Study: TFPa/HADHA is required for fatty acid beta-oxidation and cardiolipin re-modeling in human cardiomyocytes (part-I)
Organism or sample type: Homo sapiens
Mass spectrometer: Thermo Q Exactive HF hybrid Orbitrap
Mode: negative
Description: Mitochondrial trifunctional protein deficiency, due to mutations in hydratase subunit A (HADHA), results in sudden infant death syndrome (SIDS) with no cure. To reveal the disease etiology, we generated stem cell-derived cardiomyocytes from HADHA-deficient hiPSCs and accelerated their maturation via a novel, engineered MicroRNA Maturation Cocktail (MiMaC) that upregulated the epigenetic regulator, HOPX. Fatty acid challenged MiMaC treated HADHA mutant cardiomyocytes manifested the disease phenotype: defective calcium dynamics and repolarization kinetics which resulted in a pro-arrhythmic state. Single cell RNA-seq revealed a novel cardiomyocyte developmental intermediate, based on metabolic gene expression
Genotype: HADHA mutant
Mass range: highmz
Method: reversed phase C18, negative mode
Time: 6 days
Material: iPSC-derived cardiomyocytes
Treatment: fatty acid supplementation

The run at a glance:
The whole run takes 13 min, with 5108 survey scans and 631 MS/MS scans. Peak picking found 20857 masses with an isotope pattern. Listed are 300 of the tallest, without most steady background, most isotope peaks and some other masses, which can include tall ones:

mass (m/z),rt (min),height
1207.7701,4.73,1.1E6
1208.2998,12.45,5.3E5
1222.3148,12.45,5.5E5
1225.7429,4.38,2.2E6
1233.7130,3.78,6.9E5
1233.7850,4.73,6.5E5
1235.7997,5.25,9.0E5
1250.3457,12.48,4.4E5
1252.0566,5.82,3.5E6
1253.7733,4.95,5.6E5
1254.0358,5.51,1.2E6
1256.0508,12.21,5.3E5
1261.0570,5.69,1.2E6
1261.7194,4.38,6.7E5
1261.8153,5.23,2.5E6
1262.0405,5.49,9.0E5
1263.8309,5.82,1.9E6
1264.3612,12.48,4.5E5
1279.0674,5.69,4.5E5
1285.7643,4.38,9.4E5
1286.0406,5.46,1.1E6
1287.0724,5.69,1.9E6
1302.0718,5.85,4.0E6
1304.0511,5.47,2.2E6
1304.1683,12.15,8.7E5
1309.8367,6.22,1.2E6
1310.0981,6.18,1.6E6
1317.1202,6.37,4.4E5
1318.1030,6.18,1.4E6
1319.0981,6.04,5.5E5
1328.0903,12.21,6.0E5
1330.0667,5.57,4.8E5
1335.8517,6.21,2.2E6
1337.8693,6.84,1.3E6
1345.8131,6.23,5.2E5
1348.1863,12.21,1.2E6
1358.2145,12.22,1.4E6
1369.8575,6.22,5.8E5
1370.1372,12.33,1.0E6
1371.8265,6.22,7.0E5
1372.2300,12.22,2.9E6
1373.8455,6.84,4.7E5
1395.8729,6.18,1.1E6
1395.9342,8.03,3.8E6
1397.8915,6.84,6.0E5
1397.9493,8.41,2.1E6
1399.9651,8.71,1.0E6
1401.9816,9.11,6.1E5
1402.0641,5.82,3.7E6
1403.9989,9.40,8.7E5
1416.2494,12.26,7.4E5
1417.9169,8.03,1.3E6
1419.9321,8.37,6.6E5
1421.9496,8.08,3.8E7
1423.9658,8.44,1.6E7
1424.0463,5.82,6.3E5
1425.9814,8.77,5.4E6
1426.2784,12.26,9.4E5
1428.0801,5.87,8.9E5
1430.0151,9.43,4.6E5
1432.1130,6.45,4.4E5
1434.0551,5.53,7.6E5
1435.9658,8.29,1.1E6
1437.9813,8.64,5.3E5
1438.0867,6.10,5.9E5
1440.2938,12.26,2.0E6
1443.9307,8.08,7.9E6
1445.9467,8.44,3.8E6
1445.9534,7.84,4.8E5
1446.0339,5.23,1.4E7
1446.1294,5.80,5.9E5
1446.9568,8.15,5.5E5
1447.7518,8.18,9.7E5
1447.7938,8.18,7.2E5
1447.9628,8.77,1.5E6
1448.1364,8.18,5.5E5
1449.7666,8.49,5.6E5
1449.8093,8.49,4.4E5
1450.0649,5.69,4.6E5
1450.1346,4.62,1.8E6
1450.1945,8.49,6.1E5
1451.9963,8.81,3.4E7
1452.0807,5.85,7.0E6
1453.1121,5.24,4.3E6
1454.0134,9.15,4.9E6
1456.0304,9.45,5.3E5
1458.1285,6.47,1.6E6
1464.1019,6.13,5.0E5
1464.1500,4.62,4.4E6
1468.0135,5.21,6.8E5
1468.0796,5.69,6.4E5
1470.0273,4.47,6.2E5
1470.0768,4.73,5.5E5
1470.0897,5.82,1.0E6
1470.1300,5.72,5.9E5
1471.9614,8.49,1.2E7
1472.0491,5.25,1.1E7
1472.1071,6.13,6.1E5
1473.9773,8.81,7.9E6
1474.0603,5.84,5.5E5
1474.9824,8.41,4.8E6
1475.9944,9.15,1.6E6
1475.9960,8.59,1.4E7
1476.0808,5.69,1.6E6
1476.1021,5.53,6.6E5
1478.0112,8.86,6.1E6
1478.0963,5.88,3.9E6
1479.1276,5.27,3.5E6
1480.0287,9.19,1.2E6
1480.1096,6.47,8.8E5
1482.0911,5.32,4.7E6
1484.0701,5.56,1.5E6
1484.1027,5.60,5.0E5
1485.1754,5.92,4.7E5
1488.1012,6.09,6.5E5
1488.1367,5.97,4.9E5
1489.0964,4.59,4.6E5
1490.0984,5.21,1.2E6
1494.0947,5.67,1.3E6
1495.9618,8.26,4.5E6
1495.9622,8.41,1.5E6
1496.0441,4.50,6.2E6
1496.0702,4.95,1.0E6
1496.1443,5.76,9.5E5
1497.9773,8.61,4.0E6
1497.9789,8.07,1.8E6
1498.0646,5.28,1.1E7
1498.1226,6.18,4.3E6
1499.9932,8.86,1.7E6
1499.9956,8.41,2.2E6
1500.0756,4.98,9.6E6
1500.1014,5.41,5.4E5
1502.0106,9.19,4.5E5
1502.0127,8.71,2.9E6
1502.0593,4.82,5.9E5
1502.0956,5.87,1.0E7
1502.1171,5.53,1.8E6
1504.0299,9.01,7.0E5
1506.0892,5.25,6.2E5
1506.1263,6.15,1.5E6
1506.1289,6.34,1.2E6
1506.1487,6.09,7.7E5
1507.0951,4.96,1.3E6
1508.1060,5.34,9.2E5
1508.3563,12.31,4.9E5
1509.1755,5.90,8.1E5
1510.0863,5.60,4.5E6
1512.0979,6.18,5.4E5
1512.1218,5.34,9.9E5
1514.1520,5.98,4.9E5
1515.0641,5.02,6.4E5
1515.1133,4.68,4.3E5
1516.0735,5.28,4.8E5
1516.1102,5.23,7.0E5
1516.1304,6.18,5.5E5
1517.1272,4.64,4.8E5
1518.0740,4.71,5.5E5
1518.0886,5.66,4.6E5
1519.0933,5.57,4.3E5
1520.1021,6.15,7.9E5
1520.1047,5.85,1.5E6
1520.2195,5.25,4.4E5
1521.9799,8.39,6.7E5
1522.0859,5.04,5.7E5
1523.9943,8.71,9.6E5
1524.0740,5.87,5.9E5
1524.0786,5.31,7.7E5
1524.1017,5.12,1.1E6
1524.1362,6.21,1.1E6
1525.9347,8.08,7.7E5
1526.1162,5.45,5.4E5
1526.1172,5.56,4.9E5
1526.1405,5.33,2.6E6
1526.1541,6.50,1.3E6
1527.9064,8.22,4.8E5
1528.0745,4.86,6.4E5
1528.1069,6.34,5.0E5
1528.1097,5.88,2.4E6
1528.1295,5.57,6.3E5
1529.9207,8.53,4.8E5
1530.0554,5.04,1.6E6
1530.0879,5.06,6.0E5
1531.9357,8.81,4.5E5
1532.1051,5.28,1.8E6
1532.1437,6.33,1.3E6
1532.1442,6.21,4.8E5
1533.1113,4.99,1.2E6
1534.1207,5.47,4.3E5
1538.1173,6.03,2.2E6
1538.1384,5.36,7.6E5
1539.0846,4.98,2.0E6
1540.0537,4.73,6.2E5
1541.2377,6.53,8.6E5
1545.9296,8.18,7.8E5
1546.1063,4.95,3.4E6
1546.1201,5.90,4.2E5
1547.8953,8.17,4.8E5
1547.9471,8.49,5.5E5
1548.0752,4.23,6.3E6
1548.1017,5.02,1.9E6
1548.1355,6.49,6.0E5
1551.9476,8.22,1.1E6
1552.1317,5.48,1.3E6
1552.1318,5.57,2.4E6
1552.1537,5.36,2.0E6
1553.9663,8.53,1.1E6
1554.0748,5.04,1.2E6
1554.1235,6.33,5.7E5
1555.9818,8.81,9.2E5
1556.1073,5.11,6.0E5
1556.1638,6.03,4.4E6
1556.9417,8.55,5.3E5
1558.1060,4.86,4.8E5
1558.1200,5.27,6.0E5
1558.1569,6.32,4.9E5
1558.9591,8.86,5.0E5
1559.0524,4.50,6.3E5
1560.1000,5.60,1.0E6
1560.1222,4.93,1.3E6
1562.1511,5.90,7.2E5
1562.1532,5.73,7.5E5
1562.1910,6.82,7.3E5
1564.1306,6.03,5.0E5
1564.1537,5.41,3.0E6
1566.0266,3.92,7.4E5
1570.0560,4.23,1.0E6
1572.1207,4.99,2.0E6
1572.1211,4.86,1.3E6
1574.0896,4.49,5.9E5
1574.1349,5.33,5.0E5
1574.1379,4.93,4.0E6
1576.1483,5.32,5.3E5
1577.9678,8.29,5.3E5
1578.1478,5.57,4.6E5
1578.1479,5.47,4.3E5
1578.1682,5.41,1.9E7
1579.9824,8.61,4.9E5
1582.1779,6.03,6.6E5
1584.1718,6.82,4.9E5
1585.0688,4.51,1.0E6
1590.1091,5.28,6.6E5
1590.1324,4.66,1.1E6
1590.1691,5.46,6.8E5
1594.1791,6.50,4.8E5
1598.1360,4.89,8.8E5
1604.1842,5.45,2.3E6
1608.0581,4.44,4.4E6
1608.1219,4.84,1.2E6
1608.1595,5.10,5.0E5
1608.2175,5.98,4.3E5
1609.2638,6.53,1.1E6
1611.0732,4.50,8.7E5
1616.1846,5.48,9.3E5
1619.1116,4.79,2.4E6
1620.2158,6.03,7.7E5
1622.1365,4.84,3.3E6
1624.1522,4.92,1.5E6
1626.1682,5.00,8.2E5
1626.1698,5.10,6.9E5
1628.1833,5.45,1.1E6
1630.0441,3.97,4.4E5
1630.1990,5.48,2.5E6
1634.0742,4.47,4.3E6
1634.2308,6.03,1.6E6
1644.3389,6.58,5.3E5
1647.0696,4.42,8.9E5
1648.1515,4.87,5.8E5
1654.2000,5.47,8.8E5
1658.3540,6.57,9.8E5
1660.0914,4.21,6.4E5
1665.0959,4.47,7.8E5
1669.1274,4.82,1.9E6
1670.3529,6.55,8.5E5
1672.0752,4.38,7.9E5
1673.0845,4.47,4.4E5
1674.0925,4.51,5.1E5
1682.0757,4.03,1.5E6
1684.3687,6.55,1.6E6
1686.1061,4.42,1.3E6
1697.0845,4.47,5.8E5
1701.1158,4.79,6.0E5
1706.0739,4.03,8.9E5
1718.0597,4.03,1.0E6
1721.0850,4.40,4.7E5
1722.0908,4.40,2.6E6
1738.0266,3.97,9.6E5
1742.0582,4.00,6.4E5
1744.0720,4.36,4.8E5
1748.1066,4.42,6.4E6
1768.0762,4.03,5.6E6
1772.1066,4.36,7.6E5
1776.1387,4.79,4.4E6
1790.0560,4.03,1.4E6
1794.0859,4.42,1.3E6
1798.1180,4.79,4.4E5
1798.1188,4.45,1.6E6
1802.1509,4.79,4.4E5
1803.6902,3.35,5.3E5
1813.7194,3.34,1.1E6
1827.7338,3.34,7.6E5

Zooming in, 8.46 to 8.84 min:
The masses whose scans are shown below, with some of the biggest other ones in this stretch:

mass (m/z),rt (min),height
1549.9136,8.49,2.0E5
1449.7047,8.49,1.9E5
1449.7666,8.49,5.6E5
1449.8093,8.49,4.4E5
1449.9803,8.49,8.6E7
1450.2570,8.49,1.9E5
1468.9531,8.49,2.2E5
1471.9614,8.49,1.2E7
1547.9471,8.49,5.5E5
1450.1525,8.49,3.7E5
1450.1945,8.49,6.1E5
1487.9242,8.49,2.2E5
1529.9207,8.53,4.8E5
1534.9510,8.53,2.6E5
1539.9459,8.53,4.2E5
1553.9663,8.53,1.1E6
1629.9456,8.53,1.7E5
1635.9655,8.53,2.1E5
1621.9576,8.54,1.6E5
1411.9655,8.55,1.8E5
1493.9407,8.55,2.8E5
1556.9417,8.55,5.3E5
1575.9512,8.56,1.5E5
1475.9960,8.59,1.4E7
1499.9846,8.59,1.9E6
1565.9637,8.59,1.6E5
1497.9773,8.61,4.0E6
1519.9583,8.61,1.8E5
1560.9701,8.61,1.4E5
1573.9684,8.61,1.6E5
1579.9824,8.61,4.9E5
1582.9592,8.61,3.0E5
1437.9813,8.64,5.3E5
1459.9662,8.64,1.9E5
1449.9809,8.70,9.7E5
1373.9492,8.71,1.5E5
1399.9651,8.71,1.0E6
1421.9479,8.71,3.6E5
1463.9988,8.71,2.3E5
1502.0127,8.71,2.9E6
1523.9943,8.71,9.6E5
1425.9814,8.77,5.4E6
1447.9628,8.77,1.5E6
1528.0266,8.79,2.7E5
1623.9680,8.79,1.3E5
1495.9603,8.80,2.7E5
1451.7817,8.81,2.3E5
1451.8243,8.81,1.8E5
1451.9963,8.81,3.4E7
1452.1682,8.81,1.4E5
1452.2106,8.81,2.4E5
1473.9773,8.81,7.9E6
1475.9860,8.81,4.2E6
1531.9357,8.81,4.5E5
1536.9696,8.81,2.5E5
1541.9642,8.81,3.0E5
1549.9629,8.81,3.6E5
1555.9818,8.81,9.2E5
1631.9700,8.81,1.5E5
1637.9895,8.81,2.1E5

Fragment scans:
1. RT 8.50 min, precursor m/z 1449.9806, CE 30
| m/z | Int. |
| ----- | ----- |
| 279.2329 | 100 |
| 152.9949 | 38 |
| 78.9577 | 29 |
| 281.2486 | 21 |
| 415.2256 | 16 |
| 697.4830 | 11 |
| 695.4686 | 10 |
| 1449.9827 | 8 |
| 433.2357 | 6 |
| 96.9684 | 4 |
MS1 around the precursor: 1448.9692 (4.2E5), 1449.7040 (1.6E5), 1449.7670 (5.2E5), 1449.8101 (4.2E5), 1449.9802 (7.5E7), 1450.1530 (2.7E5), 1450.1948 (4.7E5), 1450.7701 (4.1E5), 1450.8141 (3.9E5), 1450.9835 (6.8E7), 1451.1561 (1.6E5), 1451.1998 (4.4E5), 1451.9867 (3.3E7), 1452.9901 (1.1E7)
Tentative composition C81H143O17P2-. This scan alone may not settle the call. (p = 0.70).
Peak formulas, by exact mass: 152.9949: C3H6O5P-; 279.2329: C18H31O2-; 415.2256: C21H36O6P-; 433.2357: C21H38O7P-; 1449.9827: C81H143O17P2- precursor

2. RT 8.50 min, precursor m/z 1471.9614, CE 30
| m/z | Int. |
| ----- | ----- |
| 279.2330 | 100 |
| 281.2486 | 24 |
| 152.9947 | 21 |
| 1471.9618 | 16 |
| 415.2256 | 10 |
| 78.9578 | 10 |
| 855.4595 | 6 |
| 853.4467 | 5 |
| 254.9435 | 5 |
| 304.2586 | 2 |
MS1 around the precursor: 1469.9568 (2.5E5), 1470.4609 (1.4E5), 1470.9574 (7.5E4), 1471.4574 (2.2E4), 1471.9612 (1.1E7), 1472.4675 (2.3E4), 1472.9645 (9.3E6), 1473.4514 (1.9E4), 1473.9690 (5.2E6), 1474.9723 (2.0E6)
Tentative composition C81H142NaO17P2-. Another ion of the same compound would help confirm this. (p = 0.70).
Peak formulas, by exact mass: 254.9435: C3H6NaO8P2-; 279.2330: C18H31O2-; 1471.9618: C81H142NaO17P2- precursor

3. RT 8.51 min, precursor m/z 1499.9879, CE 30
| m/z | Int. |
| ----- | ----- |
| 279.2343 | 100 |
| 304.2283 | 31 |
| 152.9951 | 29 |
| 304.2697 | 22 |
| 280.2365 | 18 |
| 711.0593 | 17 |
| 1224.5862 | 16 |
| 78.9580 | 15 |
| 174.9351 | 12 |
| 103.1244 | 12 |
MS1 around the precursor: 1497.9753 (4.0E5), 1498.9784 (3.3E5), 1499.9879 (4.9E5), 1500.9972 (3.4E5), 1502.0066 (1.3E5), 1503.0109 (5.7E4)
Tentative composition C85H145O17P2-. This scan alone may not settle the call.

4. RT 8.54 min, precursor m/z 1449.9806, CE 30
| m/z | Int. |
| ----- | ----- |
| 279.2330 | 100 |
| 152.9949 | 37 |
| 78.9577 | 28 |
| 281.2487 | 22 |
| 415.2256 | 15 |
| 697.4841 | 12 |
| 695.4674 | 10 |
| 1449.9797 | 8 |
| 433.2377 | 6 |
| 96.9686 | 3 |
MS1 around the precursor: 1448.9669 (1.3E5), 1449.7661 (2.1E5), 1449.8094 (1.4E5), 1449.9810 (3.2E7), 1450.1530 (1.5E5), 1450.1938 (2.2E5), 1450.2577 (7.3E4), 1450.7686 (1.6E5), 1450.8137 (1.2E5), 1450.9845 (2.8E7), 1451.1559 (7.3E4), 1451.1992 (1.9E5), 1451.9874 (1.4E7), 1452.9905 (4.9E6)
Tentative composition C81H143O17P2-. This scan alone may not settle the call. (p = 0.70).
Peak formulas, by exact mass: 152.9949: C3H6O5P-; 279.2330: C18H31O2-; 415.2256: C21H36O6P-; 1449.9797: C81H143O17P2- precursor

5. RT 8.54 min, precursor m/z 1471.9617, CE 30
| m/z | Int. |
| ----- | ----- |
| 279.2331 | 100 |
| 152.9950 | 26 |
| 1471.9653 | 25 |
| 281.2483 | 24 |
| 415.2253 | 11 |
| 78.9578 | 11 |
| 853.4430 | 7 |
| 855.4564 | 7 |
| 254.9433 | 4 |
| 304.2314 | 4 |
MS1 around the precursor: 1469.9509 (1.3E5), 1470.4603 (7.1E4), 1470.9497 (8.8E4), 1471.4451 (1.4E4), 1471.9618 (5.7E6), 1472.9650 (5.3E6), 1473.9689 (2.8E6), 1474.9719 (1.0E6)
Tentative composition C81H142NaO17P2-. Another ion of the same compound would help confirm this. (p = 0.70).
Peak formulas, by exact mass: 254.9433: C3H6NaO8P2-; 279.2331: C18H31O2-; 1471.9653: C81H142NaO17P2- precursor

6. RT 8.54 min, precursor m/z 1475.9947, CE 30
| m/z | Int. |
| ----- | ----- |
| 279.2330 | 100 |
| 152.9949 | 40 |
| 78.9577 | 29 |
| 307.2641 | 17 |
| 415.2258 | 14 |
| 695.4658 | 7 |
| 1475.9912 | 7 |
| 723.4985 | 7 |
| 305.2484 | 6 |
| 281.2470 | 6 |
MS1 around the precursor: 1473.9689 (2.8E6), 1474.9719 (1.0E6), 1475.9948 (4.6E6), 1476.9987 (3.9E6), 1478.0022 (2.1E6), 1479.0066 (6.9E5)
Tentative composition C83H145O17P2-. This scan alone may not settle the call. (p = 0.78).
Peak formulas, by exact mass: 152.9949: C3H6O5P-; 279.2330: C18H31O2-; 305.2484: C20H33O2-; 307.2641: C20H35O2-; 1475.9912: C83H145O17P2- precursor

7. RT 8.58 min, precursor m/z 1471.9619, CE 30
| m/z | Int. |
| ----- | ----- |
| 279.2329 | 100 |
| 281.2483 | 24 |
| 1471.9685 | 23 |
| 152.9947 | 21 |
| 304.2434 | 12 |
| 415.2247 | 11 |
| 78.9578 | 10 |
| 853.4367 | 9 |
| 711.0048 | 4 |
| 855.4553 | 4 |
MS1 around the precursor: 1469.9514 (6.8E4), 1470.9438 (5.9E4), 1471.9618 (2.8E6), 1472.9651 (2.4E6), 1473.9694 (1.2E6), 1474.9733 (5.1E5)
Tentative composition C81H142NaO17P2-. Another ion of the same compound would help confirm this. (p = 0.70).
Peak formulas, by exact mass: 279.2329: C18H31O2-; 1471.9685: C81H142NaO17P2- precursor

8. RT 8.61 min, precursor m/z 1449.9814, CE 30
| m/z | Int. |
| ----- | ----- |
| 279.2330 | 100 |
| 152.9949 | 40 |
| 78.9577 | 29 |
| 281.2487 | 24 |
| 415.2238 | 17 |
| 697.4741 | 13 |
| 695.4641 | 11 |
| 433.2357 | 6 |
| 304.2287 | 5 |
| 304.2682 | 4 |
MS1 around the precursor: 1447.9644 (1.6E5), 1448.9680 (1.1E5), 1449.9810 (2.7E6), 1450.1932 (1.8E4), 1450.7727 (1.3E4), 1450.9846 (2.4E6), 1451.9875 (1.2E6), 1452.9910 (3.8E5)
Tentative composition C81H143O17P2-. This scan alone may not settle the call. (p = 0.70).
Peak formulas, by exact mass: 152.9949: C3H6O5P-; 279.2330: C18H31O2-; 415.2238: C21H36O6P-; 433.2357: C21H38O7P-

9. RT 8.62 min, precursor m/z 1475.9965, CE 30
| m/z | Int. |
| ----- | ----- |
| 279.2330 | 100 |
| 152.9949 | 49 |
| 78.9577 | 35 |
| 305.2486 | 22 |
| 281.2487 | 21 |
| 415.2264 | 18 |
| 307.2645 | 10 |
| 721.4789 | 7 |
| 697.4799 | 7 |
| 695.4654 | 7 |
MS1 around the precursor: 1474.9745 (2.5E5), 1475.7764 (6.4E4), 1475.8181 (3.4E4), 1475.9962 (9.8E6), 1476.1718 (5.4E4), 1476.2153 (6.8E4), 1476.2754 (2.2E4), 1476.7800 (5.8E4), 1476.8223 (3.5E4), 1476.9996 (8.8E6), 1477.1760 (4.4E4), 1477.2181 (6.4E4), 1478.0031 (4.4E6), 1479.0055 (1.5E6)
Tentatively the lipid CL 74:8 (C83H146O17P2, [M-H]-). This scan alone may not settle the call. (p = 0.69).
Peak formulas, by exact mass: 152.9949: C3H6O5P-; 279.2330: C18H31O2-; 305.2486: C20H33O2-; 307.2645: C20H35O2-

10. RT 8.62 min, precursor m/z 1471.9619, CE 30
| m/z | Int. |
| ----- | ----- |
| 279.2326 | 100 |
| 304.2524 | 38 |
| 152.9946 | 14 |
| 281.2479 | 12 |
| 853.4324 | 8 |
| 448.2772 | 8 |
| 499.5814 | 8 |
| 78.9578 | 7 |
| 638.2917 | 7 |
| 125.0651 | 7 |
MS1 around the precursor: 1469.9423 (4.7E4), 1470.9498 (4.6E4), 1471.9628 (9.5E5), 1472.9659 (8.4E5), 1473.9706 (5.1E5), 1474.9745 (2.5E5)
Tentative composition C81H142NaO17P2-. Another ion of the same compound would help confirm this. (p = 0.70).
Peak formulas, by exact mass: 279.2326: C18H31O2-

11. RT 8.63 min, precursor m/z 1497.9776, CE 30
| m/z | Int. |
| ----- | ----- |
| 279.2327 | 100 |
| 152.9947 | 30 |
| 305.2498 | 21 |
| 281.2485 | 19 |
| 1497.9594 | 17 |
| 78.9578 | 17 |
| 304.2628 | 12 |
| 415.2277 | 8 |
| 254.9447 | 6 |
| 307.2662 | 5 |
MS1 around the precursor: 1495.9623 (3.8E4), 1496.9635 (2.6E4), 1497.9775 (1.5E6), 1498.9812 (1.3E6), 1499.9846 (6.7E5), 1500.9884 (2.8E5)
Elutes with scan 9, and together they fit one molecule, C83H146O17P2, as [M-H]- there and [M+Na-2H]- here. Tentatively the lipid CL 74:8 (C83H146O17P2, [M+Na-2H]-). Another ion of the same compound would help confirm this. (p = 0.69).
Peak formulas, by exact mass: 254.9447: C3H6NaO8P2-; 279.2327: C18H31O2-; 305.2498: C20H33O2-; 415.2277: C28H31O3-

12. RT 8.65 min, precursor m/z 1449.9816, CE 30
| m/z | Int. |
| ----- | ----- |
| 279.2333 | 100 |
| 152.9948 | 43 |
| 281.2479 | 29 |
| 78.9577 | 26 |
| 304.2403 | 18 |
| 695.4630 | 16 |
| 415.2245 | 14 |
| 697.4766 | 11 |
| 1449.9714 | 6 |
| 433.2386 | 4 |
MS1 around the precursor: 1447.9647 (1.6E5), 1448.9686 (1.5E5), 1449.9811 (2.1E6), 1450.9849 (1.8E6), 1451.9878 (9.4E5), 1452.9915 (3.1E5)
Tentative composition C81H143O17P2-. This scan alone may not settle the call. (p = 0.70).
Peak formulas, by exact mass: 152.9948: C3H6O5P-; 279.2333: C18H31O2-; 304.2403: C20H32O2-•; 415.2245: C21H36O6P-; 433.2386: C28H33O4-; 1449.9714: C81H143O17P2- precursor

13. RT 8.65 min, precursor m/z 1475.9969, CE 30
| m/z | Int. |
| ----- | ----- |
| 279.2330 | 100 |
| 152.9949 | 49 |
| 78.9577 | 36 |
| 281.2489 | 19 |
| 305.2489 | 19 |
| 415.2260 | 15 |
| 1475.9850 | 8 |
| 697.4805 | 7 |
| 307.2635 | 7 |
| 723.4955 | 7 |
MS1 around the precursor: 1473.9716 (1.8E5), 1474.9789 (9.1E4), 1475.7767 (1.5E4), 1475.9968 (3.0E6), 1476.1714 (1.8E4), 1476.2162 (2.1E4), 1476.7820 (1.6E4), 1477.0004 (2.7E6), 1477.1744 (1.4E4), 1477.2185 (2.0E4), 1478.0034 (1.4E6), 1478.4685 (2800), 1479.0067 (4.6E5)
Tentatively the lipid CL 74:8 (C83H146O17P2, [M-H]-). This scan alone may not settle the call. (p = 0.69).
Peak formulas, by exact mass: 152.9949: C3H6O5P-; 279.2330: C18H31O2-; 305.2489: C20H33O2-; 307.2635: C20H35O2-; 1475.9850: C83H145O17P2- precursor

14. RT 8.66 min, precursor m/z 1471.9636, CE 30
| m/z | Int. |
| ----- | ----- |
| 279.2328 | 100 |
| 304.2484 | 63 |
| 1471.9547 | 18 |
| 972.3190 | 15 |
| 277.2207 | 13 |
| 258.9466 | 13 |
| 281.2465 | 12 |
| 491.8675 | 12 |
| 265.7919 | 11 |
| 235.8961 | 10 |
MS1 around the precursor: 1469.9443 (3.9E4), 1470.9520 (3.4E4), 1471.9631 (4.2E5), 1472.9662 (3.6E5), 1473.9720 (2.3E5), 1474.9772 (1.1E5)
Tentative composition C83H141O17P2-.

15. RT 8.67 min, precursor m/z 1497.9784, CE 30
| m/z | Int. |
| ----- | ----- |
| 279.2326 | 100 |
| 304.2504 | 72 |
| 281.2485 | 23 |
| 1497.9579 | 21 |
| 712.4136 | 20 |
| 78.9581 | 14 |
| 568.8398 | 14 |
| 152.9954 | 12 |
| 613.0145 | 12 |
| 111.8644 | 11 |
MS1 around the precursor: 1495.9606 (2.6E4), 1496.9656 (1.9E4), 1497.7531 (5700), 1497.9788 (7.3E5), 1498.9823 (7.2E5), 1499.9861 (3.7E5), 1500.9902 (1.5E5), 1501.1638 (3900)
Elutes with scan 9, and together they fit one molecule, C83H146O17P2, as [M-H]- there and [M+Na-2H]- here. Tentatively the lipid CL 74:8 (C83H146O17P2, [M+Na-2H]-). Another ion of the same compound would help confirm this. (p = 0.69).
Peak formulas, by exact mass: 78.9581: O3P-; 279.2326: C18H31O2-

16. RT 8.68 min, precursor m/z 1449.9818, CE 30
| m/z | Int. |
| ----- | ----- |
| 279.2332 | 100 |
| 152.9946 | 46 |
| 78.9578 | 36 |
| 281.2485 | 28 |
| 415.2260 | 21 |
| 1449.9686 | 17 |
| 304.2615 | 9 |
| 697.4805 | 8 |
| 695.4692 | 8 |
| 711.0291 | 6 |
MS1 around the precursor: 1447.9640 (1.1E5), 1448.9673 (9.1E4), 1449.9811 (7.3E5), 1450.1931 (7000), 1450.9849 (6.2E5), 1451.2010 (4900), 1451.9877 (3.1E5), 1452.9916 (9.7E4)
Tentative composition C81H143O17P2-. This scan alone may not settle the call. (p = 0.70).
Peak formulas, by exact mass: 279.2332: C18H31O2-; 1449.9686: C81H143O17P2- precursor

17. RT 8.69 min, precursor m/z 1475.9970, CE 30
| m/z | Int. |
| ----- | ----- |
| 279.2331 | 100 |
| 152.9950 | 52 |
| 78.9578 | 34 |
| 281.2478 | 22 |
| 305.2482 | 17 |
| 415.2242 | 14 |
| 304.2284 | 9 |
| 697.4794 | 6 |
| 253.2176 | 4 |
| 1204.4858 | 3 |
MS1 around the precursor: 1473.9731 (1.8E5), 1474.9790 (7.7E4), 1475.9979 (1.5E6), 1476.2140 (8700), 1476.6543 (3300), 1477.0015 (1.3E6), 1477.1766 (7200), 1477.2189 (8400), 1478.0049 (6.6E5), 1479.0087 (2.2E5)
Tentatively the lipid CL 74:8 (C83H146O17P2, [M-H]-). This scan alone may not settle the call. (p = 0.69).
Peak formulas, by exact mass: 152.9950: C3H6O5P-; 279.2331: C18H31O2-; 305.2482: C20H33O2-; 415.2242: C21H36O6P-

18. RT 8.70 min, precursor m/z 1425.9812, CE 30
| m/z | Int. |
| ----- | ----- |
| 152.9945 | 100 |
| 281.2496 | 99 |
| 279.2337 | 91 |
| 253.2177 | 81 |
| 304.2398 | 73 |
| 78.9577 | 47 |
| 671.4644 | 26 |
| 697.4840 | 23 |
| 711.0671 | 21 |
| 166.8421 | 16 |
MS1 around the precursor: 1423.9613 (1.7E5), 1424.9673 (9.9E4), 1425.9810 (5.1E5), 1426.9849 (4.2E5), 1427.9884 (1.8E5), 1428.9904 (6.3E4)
Tentative composition C79H143O17P2-. This scan alone may not settle the call. (p = 0.73).
Peak formulas, by exact mass: 253.2177: C16H29O2-; 279.2337: C18H31O2-; 304.2398: C20H32O2-•

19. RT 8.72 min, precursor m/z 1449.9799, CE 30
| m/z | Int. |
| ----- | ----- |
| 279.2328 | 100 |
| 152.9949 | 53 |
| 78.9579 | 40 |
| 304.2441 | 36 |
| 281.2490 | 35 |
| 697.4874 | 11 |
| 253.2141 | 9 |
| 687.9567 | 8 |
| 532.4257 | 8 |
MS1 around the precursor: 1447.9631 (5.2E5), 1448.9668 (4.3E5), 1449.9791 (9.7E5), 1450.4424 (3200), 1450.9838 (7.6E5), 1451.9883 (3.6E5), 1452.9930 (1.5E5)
Tentative composition C81H143O17P2-. (p = 0.54).
Peak formulas, by exact mass: 152.9949: C3H6O5P-; 279.2328: C18H31O2-

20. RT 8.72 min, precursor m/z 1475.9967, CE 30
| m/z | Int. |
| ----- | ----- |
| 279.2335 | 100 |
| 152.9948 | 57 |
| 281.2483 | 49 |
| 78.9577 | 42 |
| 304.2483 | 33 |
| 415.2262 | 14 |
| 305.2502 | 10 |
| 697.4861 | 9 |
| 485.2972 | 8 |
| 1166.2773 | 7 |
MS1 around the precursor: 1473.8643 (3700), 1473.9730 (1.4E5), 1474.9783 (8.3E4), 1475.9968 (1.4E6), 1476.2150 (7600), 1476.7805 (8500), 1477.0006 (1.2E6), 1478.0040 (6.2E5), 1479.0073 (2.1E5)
Tentatively the lipid CL 74:8 (C83H146O17P2, [M-H]-). This scan alone may not settle the call. (p = 0.69).
Peak formulas, by exact mass: 279.2335: C18H31O2-

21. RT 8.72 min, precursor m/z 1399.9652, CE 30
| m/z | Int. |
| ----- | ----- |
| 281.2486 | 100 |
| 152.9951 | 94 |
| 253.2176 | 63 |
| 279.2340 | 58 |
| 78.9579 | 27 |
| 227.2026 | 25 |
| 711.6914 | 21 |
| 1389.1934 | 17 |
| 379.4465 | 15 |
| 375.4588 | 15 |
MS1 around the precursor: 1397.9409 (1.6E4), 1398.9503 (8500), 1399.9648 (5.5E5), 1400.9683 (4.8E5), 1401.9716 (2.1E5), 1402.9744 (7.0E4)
Tentative composition C77H141O17P2-. (p = 0.71).
Peak formulas, by exact mass: 152.9951: C3H6O5P-; 227.2026: C14H27O2-; 253.2176: C16H29O2-; 279.2340: C18H31O2-

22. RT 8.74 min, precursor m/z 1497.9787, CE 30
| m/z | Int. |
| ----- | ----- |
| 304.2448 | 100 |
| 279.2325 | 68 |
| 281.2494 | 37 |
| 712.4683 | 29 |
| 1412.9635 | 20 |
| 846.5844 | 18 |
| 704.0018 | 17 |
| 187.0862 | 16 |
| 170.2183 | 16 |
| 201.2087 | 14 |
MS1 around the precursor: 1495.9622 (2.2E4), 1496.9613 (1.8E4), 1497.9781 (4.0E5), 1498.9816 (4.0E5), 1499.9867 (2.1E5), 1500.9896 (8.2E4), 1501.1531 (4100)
Appears at about the same time as scan 9, and the two masses fit one molecule, C83H146O17P2, as [M-H]- there and [M+Na-2H]- here. Tentatively the lipid CL 74:8 (C83H146O17P2, [M+Na-2H]-). Another ion of the same compound would help confirm this. (p = 0.69).
Peak formulas, by exact mass: 279.2325: C18H31O2-

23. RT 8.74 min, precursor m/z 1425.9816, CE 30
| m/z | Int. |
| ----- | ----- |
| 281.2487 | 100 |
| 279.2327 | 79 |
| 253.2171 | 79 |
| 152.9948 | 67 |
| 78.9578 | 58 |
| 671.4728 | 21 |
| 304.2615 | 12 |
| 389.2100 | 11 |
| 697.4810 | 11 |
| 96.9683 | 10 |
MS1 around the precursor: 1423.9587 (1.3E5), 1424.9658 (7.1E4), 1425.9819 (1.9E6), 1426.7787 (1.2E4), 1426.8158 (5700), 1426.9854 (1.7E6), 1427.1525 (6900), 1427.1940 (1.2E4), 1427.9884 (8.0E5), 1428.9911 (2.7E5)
Tentative composition C79H143O17P2-. (p = 0.69).
Peak formulas, by exact mass: 152.9948: C3H6O5P-; 253.2171: C16H29O2-; 279.2327: C18H31O2-; 389.2100: C19H34O6P-

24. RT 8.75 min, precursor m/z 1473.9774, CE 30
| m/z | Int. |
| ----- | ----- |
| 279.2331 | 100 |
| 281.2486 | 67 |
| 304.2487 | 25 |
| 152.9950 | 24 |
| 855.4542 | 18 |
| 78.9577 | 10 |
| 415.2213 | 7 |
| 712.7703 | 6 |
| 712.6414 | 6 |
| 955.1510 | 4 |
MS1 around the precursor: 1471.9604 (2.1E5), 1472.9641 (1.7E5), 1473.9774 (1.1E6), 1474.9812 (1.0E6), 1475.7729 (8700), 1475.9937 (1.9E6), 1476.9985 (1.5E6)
Tentative composition C83H143O17P2-. (p = 0.64).
Peak formulas, by exact mass: 152.9950: C3H6O5P-; 279.2331: C18H31O2-

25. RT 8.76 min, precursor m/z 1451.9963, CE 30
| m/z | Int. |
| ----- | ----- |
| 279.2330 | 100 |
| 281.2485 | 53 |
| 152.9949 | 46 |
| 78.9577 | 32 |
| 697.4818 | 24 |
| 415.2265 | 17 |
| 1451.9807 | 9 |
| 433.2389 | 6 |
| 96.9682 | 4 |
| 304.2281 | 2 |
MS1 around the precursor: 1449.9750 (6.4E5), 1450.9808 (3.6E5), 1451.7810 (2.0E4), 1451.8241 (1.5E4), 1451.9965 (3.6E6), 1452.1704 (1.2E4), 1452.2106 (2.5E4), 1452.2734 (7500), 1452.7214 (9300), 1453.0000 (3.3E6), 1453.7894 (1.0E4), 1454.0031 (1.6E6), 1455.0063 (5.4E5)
Tentative composition C81H145O17P2-. (p = 0.66).
Peak formulas, by exact mass: 152.9949: C3H6O5P-; 279.2330: C18H31O2-; 433.2389: C28H33O4-; 1451.9807: C81H145O17P2- precursor

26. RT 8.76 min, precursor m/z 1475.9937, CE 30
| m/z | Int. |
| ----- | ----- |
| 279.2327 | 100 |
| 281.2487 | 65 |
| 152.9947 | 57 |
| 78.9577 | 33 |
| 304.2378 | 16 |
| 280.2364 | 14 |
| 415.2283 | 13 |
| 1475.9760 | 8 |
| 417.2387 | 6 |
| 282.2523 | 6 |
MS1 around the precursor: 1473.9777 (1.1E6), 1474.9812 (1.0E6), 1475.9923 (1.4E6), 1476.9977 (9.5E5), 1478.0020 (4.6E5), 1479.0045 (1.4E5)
Tentative composition C83H145O17P2-. (p = 0.64).
Peak formulas, by exact mass: 279.2327: C18H31O2-; 415.2283: C28H31O3-

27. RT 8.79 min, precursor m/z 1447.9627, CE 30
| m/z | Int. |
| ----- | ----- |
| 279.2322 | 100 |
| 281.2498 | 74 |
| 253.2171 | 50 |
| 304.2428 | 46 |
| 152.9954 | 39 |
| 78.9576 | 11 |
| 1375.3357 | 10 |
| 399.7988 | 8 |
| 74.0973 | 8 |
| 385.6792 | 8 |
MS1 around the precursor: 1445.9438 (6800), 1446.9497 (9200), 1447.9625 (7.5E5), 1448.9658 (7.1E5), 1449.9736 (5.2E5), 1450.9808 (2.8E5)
Tentative composition C79H142NaO17P2-. Another ion of the same compound would help confirm this. (p = 0.78).
Peak formulas, by exact mass: 253.2171: C16H29O2-; 279.2322: C18H31O2-

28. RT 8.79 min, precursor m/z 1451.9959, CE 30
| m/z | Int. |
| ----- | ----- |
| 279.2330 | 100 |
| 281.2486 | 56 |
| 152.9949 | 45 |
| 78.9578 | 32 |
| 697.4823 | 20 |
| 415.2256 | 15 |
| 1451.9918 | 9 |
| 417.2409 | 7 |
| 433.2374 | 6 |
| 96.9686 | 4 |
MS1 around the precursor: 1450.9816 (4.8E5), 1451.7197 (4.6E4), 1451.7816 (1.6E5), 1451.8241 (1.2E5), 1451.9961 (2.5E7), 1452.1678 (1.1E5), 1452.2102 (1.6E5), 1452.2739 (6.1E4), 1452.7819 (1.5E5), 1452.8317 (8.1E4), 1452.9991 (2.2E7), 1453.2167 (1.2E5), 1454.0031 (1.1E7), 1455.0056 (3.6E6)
Tentative composition C81H145O17P2-. (p = 0.66).
Peak formulas, by exact mass: 152.9949: C3H6O5P-; 279.2330: C18H31O2-; 415.2256: C21H36O6P-; 417.2409: C21H38O6P-; 1451.9918: C81H145O17P2- precursor

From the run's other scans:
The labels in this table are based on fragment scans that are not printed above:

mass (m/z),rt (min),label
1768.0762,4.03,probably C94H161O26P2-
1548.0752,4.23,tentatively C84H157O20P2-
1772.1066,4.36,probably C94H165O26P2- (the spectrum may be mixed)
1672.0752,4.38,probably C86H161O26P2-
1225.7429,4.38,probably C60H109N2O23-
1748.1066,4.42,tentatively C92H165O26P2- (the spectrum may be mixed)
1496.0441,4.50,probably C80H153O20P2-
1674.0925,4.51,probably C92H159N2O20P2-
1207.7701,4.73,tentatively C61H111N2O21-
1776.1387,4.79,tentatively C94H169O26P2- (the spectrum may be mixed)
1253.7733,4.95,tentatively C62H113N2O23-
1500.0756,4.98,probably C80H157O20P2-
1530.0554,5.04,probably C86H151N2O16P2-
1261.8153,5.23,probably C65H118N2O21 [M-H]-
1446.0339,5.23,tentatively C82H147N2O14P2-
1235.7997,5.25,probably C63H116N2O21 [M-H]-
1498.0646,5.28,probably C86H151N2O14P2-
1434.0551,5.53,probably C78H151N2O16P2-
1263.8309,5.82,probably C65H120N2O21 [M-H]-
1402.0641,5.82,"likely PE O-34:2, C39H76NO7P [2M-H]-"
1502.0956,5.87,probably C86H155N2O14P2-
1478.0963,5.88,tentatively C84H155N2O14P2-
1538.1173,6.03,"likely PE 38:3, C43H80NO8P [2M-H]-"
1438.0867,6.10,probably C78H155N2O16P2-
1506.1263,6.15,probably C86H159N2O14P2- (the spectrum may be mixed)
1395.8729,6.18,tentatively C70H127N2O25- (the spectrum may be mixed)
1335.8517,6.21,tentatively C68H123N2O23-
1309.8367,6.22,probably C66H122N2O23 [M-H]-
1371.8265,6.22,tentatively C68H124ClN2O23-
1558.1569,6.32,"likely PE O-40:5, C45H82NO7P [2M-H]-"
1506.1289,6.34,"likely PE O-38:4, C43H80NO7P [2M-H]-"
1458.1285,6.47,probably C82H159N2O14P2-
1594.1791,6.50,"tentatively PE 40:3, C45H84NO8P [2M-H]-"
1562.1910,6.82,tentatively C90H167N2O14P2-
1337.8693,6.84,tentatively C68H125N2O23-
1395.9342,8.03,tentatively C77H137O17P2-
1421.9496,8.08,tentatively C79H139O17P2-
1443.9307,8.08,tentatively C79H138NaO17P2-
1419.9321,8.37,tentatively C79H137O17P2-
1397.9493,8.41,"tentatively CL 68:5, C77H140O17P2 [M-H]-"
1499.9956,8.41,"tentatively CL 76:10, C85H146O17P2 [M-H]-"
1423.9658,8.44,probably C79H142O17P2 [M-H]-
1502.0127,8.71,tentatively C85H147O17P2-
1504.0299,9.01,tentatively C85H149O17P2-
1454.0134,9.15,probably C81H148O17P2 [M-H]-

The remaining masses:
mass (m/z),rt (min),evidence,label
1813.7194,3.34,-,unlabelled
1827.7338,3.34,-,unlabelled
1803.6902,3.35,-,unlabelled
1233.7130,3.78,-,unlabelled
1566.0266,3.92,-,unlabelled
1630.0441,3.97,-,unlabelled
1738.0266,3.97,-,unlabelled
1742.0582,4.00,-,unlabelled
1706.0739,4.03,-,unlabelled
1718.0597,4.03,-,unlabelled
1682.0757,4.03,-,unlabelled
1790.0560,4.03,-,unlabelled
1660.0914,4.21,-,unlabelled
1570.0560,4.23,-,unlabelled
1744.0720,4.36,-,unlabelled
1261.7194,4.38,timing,probably [M+Cl]- of the molecule that gives 1225.7429 (C60H110N2O23)
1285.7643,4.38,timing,probably [M+CH3COO]- of the molecule that gives 1225.7429 (C60H110N2O23)
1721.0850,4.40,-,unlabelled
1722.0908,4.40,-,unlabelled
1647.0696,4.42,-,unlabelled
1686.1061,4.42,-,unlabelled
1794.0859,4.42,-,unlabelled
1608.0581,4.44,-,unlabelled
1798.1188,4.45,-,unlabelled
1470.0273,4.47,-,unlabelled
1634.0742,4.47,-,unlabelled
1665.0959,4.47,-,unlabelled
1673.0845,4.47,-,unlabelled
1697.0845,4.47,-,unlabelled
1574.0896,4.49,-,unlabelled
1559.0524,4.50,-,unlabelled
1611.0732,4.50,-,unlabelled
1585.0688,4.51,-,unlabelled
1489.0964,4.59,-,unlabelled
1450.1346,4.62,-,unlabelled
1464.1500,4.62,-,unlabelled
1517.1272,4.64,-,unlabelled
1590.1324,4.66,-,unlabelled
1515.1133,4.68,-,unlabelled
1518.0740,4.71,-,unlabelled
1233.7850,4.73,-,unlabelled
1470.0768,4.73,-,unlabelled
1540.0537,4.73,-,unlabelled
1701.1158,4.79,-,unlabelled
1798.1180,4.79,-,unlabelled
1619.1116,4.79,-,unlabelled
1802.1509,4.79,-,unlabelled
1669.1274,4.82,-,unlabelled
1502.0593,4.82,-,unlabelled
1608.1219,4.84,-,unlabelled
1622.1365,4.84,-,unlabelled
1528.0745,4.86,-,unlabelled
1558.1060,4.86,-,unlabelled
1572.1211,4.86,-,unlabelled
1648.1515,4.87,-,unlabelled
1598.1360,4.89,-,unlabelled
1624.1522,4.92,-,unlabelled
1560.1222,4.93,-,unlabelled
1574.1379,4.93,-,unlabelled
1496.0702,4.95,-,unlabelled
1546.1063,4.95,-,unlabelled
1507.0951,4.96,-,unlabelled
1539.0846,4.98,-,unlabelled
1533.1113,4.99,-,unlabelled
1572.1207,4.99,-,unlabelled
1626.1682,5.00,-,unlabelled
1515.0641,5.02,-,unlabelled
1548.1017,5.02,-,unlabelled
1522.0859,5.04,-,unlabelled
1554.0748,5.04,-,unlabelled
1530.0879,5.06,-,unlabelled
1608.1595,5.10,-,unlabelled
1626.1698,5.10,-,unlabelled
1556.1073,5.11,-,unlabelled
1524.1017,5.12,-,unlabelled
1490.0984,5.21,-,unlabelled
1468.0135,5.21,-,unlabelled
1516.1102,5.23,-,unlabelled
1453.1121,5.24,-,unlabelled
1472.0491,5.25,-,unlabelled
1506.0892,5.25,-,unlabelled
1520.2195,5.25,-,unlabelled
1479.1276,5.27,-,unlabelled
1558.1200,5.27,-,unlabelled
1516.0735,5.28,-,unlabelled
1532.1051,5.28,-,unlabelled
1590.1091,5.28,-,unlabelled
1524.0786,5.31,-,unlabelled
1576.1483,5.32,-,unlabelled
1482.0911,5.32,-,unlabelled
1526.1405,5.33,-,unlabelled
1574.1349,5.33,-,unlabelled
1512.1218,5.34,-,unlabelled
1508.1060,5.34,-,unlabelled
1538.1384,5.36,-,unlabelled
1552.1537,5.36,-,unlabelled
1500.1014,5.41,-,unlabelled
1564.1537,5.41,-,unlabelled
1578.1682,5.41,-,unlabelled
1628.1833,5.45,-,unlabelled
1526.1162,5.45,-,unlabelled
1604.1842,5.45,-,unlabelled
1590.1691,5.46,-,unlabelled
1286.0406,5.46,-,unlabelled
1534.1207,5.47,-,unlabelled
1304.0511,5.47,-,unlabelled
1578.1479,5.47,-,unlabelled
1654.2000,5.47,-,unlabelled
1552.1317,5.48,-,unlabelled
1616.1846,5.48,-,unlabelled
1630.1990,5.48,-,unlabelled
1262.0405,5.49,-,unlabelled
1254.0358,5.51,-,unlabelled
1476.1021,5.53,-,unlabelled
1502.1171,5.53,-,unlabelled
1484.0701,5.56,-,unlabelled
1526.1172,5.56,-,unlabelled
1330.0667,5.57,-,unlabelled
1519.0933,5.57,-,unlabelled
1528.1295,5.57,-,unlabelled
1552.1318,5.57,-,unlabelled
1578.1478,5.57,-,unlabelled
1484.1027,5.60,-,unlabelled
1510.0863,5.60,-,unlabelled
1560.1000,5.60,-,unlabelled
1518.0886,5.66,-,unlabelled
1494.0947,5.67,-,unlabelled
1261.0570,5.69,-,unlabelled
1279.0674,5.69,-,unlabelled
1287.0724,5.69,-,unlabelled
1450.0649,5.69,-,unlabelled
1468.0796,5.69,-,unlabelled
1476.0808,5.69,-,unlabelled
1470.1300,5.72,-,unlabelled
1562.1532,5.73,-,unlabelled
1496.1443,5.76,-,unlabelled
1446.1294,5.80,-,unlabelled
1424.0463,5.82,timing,probably [2M+Na-2H]- of the molecule that gives 1402.0641 (likely PE O-34:2)
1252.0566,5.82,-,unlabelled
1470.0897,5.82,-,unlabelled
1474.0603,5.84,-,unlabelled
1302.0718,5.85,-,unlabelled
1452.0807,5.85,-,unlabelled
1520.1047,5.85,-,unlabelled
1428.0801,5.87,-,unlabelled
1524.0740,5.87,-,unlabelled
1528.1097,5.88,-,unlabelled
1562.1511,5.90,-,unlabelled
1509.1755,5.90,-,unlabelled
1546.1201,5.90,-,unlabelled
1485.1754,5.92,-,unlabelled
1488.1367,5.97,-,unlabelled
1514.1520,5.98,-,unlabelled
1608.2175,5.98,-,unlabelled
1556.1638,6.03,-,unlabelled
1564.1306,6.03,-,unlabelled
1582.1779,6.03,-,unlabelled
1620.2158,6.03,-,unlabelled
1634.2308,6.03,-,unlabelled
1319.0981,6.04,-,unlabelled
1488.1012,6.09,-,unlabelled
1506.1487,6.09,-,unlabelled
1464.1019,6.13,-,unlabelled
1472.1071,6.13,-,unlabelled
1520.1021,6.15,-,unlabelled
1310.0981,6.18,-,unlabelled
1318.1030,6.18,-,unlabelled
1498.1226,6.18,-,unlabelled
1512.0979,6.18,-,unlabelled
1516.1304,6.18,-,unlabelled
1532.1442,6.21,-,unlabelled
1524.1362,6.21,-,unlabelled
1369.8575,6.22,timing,probably [M+CH3COO]- of the molecule that gives 1309.8367 (C66H122N2O23)
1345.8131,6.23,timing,probably [M+Cl]- of the molecule that gives 1309.8367 (C66H122N2O23)
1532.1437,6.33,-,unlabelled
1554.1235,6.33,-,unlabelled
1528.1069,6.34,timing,probably [2M+Na-2H]- of the molecule that gives 1506.1289 (likely PE O-38:4)
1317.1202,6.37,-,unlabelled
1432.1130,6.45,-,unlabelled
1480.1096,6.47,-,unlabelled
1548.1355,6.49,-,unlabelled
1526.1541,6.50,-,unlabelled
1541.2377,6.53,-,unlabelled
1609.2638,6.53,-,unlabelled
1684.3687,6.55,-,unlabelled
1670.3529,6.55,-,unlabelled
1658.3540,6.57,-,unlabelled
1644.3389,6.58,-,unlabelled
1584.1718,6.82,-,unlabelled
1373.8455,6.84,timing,probably [M+Cl]- of the molecule that gives 1337.8693 (tentatively C68H126N2O23)
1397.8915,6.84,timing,probably [M+CH3COO]- of the molecule that gives 1337.8693 (tentatively C68H126N2O23)
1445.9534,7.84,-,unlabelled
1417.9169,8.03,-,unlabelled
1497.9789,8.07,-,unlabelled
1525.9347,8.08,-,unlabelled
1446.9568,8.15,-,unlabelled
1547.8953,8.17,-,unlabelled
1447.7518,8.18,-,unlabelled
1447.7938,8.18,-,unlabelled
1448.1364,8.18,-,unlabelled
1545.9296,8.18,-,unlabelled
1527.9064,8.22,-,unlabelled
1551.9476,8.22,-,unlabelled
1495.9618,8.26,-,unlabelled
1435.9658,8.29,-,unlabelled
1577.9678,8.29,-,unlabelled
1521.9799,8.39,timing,probably [M+Na-2H]- of the molecule that gives 1499.9956 (tentatively CL 76:10)
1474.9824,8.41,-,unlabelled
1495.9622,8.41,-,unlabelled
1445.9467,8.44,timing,probably [M+Na-2H]- of the molecule that gives 1423.9658 (C79H142O17P2)
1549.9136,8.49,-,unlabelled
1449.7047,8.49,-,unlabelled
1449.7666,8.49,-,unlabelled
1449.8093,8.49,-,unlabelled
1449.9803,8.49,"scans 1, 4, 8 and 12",tentatively C81H143O17P2-
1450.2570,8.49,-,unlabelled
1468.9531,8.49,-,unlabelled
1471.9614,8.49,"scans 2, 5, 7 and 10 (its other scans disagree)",tentatively C81H142NaO17P2-
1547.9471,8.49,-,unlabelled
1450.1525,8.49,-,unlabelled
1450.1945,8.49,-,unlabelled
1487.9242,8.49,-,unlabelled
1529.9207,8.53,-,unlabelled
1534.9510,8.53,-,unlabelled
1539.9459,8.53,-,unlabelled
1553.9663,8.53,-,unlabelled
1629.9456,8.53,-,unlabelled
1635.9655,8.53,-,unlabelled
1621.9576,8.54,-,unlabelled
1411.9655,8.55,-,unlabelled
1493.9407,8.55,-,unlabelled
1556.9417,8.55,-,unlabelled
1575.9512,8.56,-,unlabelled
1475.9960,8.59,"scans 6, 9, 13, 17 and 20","tentatively CL 74:8, C83H146O17P2 [M-H]-"
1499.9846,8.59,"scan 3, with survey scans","probably an isotope peak of 1497.9773, and not the ion that its scan alone suggests"
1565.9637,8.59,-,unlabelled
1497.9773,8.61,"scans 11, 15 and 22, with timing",probably [M+Na-2H]- of the molecule that gives 1475.9960 (tentatively CL 74:8)
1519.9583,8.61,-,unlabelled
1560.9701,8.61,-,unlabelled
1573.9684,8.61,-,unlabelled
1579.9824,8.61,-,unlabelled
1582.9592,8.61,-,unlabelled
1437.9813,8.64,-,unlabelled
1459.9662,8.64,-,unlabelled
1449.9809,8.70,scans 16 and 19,tentatively C81H143O17P2-
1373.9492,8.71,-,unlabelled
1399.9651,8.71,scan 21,tentatively C77H141O17P2-
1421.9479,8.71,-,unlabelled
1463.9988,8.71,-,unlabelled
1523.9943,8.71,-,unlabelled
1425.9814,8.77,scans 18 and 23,tentatively C79H143O17P2-
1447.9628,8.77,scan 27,tentatively C79H142NaO17P2-
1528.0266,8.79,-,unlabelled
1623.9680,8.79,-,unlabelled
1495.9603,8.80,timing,probably [M+Na-2H]- of the molecule that gives 1473.9773 (tentatively C83H144O17P2)
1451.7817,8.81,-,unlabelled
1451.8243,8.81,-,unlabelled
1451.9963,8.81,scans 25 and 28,tentatively C81H145O17P2-
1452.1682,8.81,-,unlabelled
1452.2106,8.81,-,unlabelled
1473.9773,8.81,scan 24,"tentatively C83H143O17P2-, which with 1536.9696, 1495.9603, 1541.9642 and 1555.9818 fits [M-H]- of C83H144O17P2"
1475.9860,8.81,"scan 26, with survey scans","probably an isotope peak of 1473.9773, and not the ion that its scan alone suggests"
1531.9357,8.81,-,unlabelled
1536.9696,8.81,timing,probably [M+NO3]- of the molecule that gives 1473.9773 (tentatively C83H144O17P2)
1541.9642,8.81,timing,probably [M-H+HCOONa]- of the molecule that gives 1473.9773 (tentatively C83H144O17P2)
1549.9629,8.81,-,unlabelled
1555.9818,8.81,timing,probably [M-H+CH3COONa]- of the molecule that gives 1473.9773 (tentatively C83H144O17P2)
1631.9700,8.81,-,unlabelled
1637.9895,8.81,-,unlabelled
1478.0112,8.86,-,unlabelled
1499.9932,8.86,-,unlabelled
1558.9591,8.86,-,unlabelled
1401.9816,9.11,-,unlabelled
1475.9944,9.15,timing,probably [M+Na-2H]- of the molecule that gives 1454.0134 (C81H148O17P2)
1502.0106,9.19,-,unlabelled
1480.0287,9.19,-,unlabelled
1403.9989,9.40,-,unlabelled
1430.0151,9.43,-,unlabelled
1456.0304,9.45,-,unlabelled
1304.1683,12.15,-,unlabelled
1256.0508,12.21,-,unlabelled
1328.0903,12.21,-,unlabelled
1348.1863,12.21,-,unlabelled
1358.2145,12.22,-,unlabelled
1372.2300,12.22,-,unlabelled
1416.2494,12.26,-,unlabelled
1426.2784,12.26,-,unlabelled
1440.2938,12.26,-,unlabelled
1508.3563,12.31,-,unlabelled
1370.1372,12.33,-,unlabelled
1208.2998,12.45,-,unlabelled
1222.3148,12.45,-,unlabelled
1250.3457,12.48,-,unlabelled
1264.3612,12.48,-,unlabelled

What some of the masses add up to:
- At 4.38 min, 3 masses probably come from one molecule, C60H110N2O23: 1225.7429 [M-H]-, 1285.7643 [M+CH3COO]- and 1261.7194 [M+Cl]-.
- At 5.82 min, 2 masses probably come from one molecule, likely PE O-34:2 (C39H76NO7P): 1402.0641 [2M-H]- and 1424.0463 [2M+Na-2H]-.
- At 6.22 min, 3 masses probably come from one molecule, C66H122N2O23: 1309.8367 [M-H]-, 1369.8575 [M+CH3COO]- and 1345.8131 [M+Cl]-.
- At 6.34 min, 2 masses probably come from one molecule, likely PE O-38:4 (C43H80NO7P): 1506.1289 [2M-H]- and 1528.1069 [2M+Na-2H]-.
- At 6.84 min, 3 masses probably come from one molecule, C68H126N2O23: 1337.8693 [M-H]-, 1397.8915 [M+CH3COO]- and 1373.8455 [M+Cl]-.
- At 8.41 min, 2 masses probably come from one molecule, tentatively CL 76:10 (C85H146O17P2): 1499.9956 [M-H]- and 1521.9799 [M+Na-2H]-.
- At 8.44 min, 2 masses probably come from one molecule, C79H142O17P2: 1423.9658 [M-H]- and 1445.9467 [M+Na-2H]-.
- At 8.59 min, 2 masses probably come from one molecule, tentatively CL 74:8 (C83H146O17P2): 1475.9960 [M-H]- and 1497.9773 [M+Na-2H]-.
- At 8.81 min, 5 masses probably come from one molecule, C83H144O17P2: 1473.9773 [M-H]-, 1536.9696 [M+NO3]-, 1495.9603 [M+Na-2H]-, 1541.9642 [M-H+HCOONa]- and 1555.9818 [M-H+CH3COONa]-.
- At 9.15 min, 2 masses probably come from one molecule, C81H148O17P2: 1454.0134 [M-H]- and 1475.9944 [M+Na-2H]-.